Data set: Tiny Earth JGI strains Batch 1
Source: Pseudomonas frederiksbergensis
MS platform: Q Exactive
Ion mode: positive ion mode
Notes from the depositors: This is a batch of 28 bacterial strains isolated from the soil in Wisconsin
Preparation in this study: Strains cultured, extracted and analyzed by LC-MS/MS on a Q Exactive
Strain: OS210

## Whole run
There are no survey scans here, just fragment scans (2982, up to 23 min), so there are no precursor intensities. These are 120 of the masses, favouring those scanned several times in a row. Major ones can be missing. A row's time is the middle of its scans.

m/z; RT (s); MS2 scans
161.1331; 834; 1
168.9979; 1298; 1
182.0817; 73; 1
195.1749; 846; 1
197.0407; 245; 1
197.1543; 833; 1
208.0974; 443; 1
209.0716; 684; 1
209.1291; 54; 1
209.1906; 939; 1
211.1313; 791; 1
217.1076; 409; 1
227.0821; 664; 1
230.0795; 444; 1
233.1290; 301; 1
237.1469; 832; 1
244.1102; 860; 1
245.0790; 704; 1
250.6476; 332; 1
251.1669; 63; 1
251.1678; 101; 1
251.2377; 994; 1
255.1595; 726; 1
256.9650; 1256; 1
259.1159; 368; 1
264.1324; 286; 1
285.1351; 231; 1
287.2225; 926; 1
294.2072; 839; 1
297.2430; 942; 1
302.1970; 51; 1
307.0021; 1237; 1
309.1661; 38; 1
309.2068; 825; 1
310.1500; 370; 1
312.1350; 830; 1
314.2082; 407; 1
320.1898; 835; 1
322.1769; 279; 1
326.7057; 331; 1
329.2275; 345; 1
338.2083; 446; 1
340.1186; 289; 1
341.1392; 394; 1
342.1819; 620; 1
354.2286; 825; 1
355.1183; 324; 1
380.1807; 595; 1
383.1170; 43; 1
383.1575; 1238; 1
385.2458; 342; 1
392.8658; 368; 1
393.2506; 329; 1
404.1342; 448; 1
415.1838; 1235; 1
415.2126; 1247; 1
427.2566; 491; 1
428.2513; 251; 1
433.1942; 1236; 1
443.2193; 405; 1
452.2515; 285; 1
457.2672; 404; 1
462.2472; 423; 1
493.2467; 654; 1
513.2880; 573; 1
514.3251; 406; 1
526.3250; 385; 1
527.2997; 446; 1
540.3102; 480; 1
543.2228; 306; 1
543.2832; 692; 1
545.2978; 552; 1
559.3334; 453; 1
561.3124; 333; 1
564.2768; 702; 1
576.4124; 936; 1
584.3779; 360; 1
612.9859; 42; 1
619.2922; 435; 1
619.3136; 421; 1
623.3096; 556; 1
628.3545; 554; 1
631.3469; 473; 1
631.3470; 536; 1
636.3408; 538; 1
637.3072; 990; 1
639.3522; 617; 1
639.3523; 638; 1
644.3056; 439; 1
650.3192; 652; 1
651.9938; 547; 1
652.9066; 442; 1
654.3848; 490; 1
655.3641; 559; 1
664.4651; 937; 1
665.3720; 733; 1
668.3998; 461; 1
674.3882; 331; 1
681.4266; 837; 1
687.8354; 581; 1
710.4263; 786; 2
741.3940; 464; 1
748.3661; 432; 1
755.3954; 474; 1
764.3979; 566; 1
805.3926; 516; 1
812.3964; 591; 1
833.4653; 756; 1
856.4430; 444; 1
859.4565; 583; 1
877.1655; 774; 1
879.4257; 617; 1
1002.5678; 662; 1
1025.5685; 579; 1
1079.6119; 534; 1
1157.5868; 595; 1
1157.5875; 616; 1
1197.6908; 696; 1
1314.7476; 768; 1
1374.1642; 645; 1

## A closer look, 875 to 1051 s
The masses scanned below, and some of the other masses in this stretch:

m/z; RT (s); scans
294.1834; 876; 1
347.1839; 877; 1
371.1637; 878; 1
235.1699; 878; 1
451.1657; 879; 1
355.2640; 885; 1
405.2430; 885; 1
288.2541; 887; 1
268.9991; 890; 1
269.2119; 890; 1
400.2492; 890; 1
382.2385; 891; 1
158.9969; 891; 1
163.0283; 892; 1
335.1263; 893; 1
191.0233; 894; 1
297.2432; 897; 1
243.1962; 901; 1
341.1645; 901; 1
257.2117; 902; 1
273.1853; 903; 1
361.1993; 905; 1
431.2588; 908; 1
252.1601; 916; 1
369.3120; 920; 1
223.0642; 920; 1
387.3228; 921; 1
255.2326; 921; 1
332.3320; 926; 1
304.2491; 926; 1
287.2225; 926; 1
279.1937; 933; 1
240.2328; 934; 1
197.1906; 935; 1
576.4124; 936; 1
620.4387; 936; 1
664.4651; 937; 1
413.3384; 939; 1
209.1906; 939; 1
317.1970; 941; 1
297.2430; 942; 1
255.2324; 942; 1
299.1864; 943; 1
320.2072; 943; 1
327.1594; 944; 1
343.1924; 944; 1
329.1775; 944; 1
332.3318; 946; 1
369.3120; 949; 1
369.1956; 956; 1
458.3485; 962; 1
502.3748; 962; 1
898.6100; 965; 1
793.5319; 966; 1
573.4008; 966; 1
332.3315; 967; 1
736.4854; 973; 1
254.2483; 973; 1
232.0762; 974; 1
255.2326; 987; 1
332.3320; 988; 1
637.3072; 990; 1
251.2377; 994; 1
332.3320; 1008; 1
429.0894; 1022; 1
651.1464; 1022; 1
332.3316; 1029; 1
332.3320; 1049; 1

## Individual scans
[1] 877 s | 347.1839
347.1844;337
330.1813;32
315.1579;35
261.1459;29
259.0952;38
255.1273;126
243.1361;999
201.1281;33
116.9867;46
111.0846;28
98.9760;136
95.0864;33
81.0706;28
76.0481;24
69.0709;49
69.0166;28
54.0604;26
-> Likely formula C18H28O5 ([M+Na]+, ion C18H28NaO5+). (p = 0.70).
Peak formulas, by exact mass: 347.1844: precursor | 243.1361: C14H20NaO2+ | 69.0709: C5H9+

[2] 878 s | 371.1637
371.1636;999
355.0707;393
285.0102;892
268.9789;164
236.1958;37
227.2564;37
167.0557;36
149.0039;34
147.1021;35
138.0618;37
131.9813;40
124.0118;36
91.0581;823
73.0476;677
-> Reads as siloxane background ion. (p = 0.95)

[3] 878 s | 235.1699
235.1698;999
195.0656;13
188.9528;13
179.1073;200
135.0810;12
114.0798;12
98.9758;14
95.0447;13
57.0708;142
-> [M+H]+ of C15H22O2, probably 3,5-Ditert-butyl-4-hydroxybenzaldehyde, CC(C)(C)c1cc(C=O)cc(C(C)(C)C)c1O. (p = 0.78).
Peak formulas, by exact mass: 235.1698: precursor | 179.1073: C11H15O2+ (C4H8 lost) | 135.0810: C9H11O+ | 57.0708: C4H9+
Chance of each structure for C15H22O2 [M+H]+: 3,5-Ditert-butyl-4-hydroxybenzaldehyde, CC(C)(C)c1cc(C=O)cc(C(C)(C)C)c1O: 78% | 3,5-Di-tert-butylsalicylaldehyde, CC(C)(C)c1cc(C=O)c(O)c(C(C)(C)C)c1: 6% | something else: 16%

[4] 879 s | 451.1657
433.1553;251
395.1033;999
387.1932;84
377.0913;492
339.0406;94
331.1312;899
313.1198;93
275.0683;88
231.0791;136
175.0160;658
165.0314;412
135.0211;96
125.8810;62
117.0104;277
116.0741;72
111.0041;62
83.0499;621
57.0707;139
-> Ion formula probably C19H33O8P2+. (p = 0.61).
Peak formulas, by exact mass: 433.1553: C19H31O7P2+ (H2O lost) | 395.1033: C15H25O8P2+ (C4H8 lost) | 339.0406: C11H17O8P2+ | 231.0791: C10H16O4P+ | 175.0160: C6H8O4P+ | 165.0314: C5H10O4P+ | 135.0211: C4H8O3P+ | 83.0499: C5H7O+ | 57.0707: C4H9+

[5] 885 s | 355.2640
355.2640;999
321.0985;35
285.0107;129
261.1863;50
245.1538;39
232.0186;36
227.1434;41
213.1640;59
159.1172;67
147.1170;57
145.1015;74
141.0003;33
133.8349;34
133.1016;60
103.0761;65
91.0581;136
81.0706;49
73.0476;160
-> Likely formula C24H38O4 ([M+H-2H2O]+, ion C24H35O2+). This scan alone may not settle the call. (p = 0.80).
Peak formulas, by exact mass: 355.2640: precursor | 261.1863: C17H25O2+ (C7H10 lost) | 245.1538: C16H21O2+ | 227.1434: C16H19O+ | 213.1640: C16H21+ | 159.1172: C12H15+ | 147.1170: C11H15+ | 145.1015: C11H13+ | 133.1016: C10H13+ | 103.0761: C5H11O2+ | 81.0706: C6H9+

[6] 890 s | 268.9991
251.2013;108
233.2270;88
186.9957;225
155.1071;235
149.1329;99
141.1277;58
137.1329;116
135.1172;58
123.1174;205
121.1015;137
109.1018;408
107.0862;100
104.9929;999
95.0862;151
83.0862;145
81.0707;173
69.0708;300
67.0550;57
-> Probably not a sample metabolite as such: salt cluster ion, C6H9O6Na4+. This scan alone may not settle the call. (p = 0.95)

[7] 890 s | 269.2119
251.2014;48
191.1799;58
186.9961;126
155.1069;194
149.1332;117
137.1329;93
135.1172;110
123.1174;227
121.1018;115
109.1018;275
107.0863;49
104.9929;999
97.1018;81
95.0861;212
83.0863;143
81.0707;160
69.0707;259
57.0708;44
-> The ion is C16H29O3+. (p = 0.98).
Peak formulas, by exact mass: 251.2014: C16H27O2+ (H2O lost) | 191.1799: C14H23+ (C2H6O3 lost) | 155.1069: C9H15O2+ | 149.1332: C11H17+ | 137.1329: C10H17+ | 135.1172: C10H15+ | 123.1174: C9H15+ | 121.1018: C9H13+ | 109.1018: C8H13+ | 107.0863: C8H11+ | 97.1018: C7H13+ | 95.0861: C7H11+ | 83.0863: C6H11+ | 81.0707: C6H9+ | 69.0707: C5H9+ | 57.0708: C4H9+

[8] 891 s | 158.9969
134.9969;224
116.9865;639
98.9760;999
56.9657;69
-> Reads as inorganic or metal-containing ion. (p = 0.80)

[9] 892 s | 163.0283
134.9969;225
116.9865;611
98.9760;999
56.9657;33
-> Reads as inorganic or metal-containing ion. (p = 0.80)

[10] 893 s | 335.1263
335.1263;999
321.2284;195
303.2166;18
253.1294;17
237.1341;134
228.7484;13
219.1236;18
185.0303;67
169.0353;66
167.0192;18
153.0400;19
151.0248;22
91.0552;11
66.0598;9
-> The ion is C19H20NaO4+. This ion alone may not settle the call.

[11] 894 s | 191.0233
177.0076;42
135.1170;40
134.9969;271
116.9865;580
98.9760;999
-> Probably not a sample metabolite as such: calcium adduct ion, CaC5H11O5+. (p = 0.88)

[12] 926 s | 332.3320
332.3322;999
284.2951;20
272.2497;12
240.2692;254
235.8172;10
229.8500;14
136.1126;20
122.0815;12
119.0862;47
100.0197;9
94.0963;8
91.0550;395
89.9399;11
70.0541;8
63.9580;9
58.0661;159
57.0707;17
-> [M]+ of C23H42N: Benzyl-dimethyl-tetradecylammonium, CCCCCCCCCCCCCC[N+](C)(C)Cc1ccccc1, or an isomer much like it. (p = 0.94). Class: Benzene and substituted derivatives.
Peak formulas, by exact mass: 332.3322: precursor | 240.2692: C16H34N+ (C7H8 lost) | 136.1126: C9H14N+ | 119.0862: C9H11+ | 91.0550: C7H7+ | 58.0661: C3H8N+ | 57.0707: C4H9+

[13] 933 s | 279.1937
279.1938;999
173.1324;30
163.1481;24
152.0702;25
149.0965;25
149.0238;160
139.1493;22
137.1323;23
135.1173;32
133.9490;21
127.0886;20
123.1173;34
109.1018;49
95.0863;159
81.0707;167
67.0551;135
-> Ion formula probably C15H28NaO3+. (p = 0.55).
Peak formulas, by exact mass: 279.1938: precursor | 173.1324: C13H17+ | 163.1481: C12H19+ | 149.0965: C10H13O+ | 139.1493: C10H19+ | 137.1323: C10H17+ | 135.1173: C10H15+ | 123.1173: C9H15+ | 109.1018: C8H13+ | 95.0863: C7H11+ | 81.0707: C6H9+ | 67.0551: C5H7+

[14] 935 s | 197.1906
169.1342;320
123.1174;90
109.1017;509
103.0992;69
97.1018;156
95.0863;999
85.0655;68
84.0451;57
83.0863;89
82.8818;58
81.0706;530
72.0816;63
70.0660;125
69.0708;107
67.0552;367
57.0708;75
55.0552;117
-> Fragments with one fitting formula: 123.1174 C9H15+, 109.1017 C8H13+, 97.1018 C7H13+, 95.0863 C7H11+, 85.0655 C5H9O+, 81.0706 C6H9+. No confident formula. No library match.

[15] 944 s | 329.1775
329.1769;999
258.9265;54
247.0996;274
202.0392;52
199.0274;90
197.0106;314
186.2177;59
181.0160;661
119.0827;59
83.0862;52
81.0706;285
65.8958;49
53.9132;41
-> Fragments with one fitting formula: 83.0862 C6H11+, 81.0706 C6H9+. No confident formula. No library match.

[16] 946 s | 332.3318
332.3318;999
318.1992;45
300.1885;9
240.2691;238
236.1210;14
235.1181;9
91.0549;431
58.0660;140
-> [M]+ of C23H42N: Benzyl-dimethyl-tetradecylammonium, CCCCCCCCCCCCCC[N+](C)(C)Cc1ccccc1, or an isomer much like it. (p = 0.96). Class: Benzene and substituted derivatives.
Peak formulas, by exact mass: 332.3318: precursor | 240.2691: C16H34N+ (C7H8 lost) | 91.0549: C7H7+ | 58.0660: C3H8N+

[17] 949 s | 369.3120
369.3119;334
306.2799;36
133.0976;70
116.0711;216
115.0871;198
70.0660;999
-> Likely formula C21H40N2O3 ([M+H]+, ion C21H41N2O3+). (p = 0.79). Class: Carboxylic acids and derivatives.
Peak formulas, by exact mass: 369.3119: precursor | 133.0976: C5H13N2O2+ | 116.0711: C5H10NO2+ | 115.0871: C5H11N2O+ | 70.0660: C4H8N+

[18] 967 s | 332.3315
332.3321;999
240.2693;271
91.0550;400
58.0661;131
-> [M]+ of C23H42N: Benzyl-dimethyl-tetradecylammonium, CCCCCCCCCCCCCC[N+](C)(C)Cc1ccccc1, or an isomer much like it. (p = 0.97). Class: Benzene and substituted derivatives.
Peak formulas, by exact mass: 332.3321: precursor | 240.2693: C16H34N+ (C7H8 lost) | 91.0550: C7H7+ | 58.0661: C3H8N+

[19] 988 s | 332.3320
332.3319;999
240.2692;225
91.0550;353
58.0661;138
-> [M]+ of C23H42N: Benzyl-dimethyl-tetradecylammonium, CCCCCCCCCCCCCC[N+](C)(C)Cc1ccccc1, or an isomer much like it. (p = 0.97). Class: Benzene and substituted derivatives.
Peak formulas, by exact mass: 332.3319: precursor | 240.2692: C16H34N+ (C7H8 lost) | 91.0550: C7H7+ | 58.0661: C3H8N+

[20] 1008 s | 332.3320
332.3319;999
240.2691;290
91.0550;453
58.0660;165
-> [M]+ of C23H42N: Benzyl-dimethyl-tetradecylammonium, CCCCCCCCCCCCCC[N+](C)(C)Cc1ccccc1, or an isomer much like it. (p = 0.97).
Peak formulas, by exact mass: 332.3319: precursor | 240.2691: C16H34N+ (C7H8 lost) | 91.0550: C7H7+ | 58.0660: C3H8N+

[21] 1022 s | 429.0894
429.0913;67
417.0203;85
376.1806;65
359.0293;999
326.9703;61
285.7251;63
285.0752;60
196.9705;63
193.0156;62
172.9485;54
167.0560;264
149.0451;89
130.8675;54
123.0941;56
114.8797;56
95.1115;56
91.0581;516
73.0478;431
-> Reads as siloxane background ion. (p = 0.95)

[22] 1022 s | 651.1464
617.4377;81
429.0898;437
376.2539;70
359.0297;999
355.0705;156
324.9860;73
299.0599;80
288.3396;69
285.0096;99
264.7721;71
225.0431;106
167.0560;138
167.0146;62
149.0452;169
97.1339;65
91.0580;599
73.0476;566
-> Reads as siloxane background ion. (p = 0.95)

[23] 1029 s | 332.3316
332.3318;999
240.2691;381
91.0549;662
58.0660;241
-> [M]+ of C23H42N: Benzyl-dimethyl-tetradecylammonium, CCCCCCCCCCCCCC[N+](C)(C)Cc1ccccc1, or an isomer much like it. (p = 0.97). Class: Benzene and substituted derivatives.
Peak formulas, by exact mass: 332.3318: precursor | 240.2691: C16H34N+ (C7H8 lost) | 91.0549: C7H7+ | 58.0660: C3H8N+

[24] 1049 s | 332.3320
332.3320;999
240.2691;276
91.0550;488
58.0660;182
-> [M]+ of C23H42N: Benzyl-dimethyl-tetradecylammonium, CCCCCCCCCCCCCC[N+](C)(C)Cc1ccccc1, or an isomer much like it. (p = 0.97). Class: Benzene and substituted derivatives.
Peak formulas, by exact mass: 332.3320: precursor | 240.2691: C16H34N+ (C7H8 lost) | 91.0550: C7H7+ | 58.0660: C3H8N+

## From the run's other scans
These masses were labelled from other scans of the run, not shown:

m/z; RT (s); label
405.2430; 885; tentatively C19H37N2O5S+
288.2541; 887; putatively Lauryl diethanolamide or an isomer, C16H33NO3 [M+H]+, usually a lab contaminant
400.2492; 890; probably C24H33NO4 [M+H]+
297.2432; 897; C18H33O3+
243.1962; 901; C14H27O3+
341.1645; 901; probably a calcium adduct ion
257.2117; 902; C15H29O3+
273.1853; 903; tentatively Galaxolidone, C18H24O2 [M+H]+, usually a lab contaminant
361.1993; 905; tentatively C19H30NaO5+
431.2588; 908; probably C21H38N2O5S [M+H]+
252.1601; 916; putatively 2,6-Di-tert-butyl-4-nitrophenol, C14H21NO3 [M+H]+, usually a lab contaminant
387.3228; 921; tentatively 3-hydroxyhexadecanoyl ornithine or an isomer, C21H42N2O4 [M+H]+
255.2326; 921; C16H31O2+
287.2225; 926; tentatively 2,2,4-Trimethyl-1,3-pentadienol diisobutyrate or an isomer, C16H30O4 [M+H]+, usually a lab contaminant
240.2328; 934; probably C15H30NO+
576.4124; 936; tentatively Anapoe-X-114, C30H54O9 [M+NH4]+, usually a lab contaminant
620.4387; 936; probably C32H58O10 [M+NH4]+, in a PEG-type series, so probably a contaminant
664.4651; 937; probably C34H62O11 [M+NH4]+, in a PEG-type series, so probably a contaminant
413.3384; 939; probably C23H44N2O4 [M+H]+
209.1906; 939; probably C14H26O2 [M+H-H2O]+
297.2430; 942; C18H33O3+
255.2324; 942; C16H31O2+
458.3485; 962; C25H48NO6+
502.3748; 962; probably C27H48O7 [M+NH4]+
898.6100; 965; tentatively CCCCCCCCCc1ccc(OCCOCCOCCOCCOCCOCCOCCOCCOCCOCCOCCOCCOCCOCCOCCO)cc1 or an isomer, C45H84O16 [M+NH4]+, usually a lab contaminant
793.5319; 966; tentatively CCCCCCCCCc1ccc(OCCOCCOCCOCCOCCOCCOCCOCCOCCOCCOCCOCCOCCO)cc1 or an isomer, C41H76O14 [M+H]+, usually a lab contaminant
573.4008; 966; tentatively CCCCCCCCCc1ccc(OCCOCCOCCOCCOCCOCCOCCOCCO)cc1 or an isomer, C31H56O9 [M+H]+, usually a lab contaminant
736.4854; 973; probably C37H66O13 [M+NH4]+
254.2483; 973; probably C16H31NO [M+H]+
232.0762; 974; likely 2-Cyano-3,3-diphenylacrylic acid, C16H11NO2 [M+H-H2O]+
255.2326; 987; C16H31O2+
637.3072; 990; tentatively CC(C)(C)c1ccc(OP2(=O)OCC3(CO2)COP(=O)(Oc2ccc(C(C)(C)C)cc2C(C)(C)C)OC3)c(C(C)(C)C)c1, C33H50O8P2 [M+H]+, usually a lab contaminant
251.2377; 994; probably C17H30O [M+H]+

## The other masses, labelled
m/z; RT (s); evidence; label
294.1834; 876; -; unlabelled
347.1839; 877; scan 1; probably C18H28O5 [M+Na]+
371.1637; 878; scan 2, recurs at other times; probably a siloxane background ion (perhaps background, or a peak's tail)
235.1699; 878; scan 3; likely 3,5-Ditert-butyl-4-hydroxybenzaldehyde, C15H22O2 [M+H]+, usually a lab contaminant
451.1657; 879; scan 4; tentatively C19H33O8P2+
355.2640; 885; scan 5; probably C24H38O4 [M+H-2H2O]+
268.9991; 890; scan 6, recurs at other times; probably a salt cluster ion (perhaps background, or a peak's tail)
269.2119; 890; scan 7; C16H29O3+
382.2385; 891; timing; probably [M+H-H2O]+ of the molecule that gives 400.2492 (C24H33NO4)
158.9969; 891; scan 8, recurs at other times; probably an inorganic or metal-containing ion (perhaps background, or a peak's tail)
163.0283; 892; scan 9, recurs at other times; probably an inorganic or metal-containing ion (perhaps background, or a peak's tail)
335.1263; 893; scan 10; probably C19H20NaO4+
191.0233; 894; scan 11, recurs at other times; probably a calcium adduct ion (perhaps background, or a peak's tail)
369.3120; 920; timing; probably [M+H-H2O]+ of the molecule that gives 387.3228 (tentatively 3-hydroxyhexadecanoyl ornithine or an isomer)
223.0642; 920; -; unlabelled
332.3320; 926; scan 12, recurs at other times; Benzyl-dimethyl-tetradecylammonium or an isomer, C23H42N [M]+, usually a lab contaminant (perhaps background, or a peak's tail)
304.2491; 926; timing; probably [M+NH4]+ of the molecule that gives 287.2225 (C16H30O4), usually a lab contaminant
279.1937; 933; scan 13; tentatively C15H28NaO3+
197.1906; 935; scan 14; unlabelled
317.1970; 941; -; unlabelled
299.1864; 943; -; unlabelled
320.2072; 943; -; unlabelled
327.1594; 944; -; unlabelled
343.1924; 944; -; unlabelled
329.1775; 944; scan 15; unlabelled
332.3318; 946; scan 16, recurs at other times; Benzyl-dimethyl-tetradecylammonium or an isomer, C23H42N [M]+, usually a lab contaminant (perhaps background, or a peak's tail)
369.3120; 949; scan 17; probably C21H40N2O3 [M+H]+
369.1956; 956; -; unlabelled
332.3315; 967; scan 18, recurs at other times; Benzyl-dimethyl-tetradecylammonium or an isomer, C23H42N [M]+, usually a lab contaminant (perhaps background, or a peak's tail)
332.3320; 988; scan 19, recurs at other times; Benzyl-dimethyl-tetradecylammonium or an isomer, C23H42N [M]+, usually a lab contaminant (perhaps background, or a peak's tail)
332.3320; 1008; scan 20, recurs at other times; Benzyl-dimethyl-tetradecylammonium or an isomer, C23H42N [M]+, usually a lab contaminant (perhaps background, or a peak's tail)
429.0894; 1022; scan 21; probably a siloxane background ion
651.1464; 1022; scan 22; probably a siloxane background ion
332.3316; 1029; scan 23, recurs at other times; Benzyl-dimethyl-tetradecylammonium or an isomer, C23H42N [M]+, usually a lab contaminant (perhaps background, or a peak's tail)
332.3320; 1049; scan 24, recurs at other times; Benzyl-dimethyl-tetradecylammonium or an isomer, C23H42N [M]+, usually a lab contaminant (perhaps background, or a peak's tail)

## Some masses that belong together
- At 890 s, 2 masses probably come from one molecule, C24H33NO4: 400.2492 [M+H]+ and 382.2385 [M+H-H2O]+.
- At 921 s, 2 masses probably come from one molecule, tentatively 3-hydroxyhexadecanoyl ornithine or an isomer (C21H42N2O4): 387.3228 [M+H]+ and 369.3120 [M+H-H2O]+.
- At 926 s, 2 masses probably come from one molecule, tentatively 2,2,4-Trimethyl-1,3-pentadienol diisobutyrate or an isomer (C16H30O4), usually a lab contaminant: 287.2225 [M+H]+ and 304.2491 [M+NH4]+.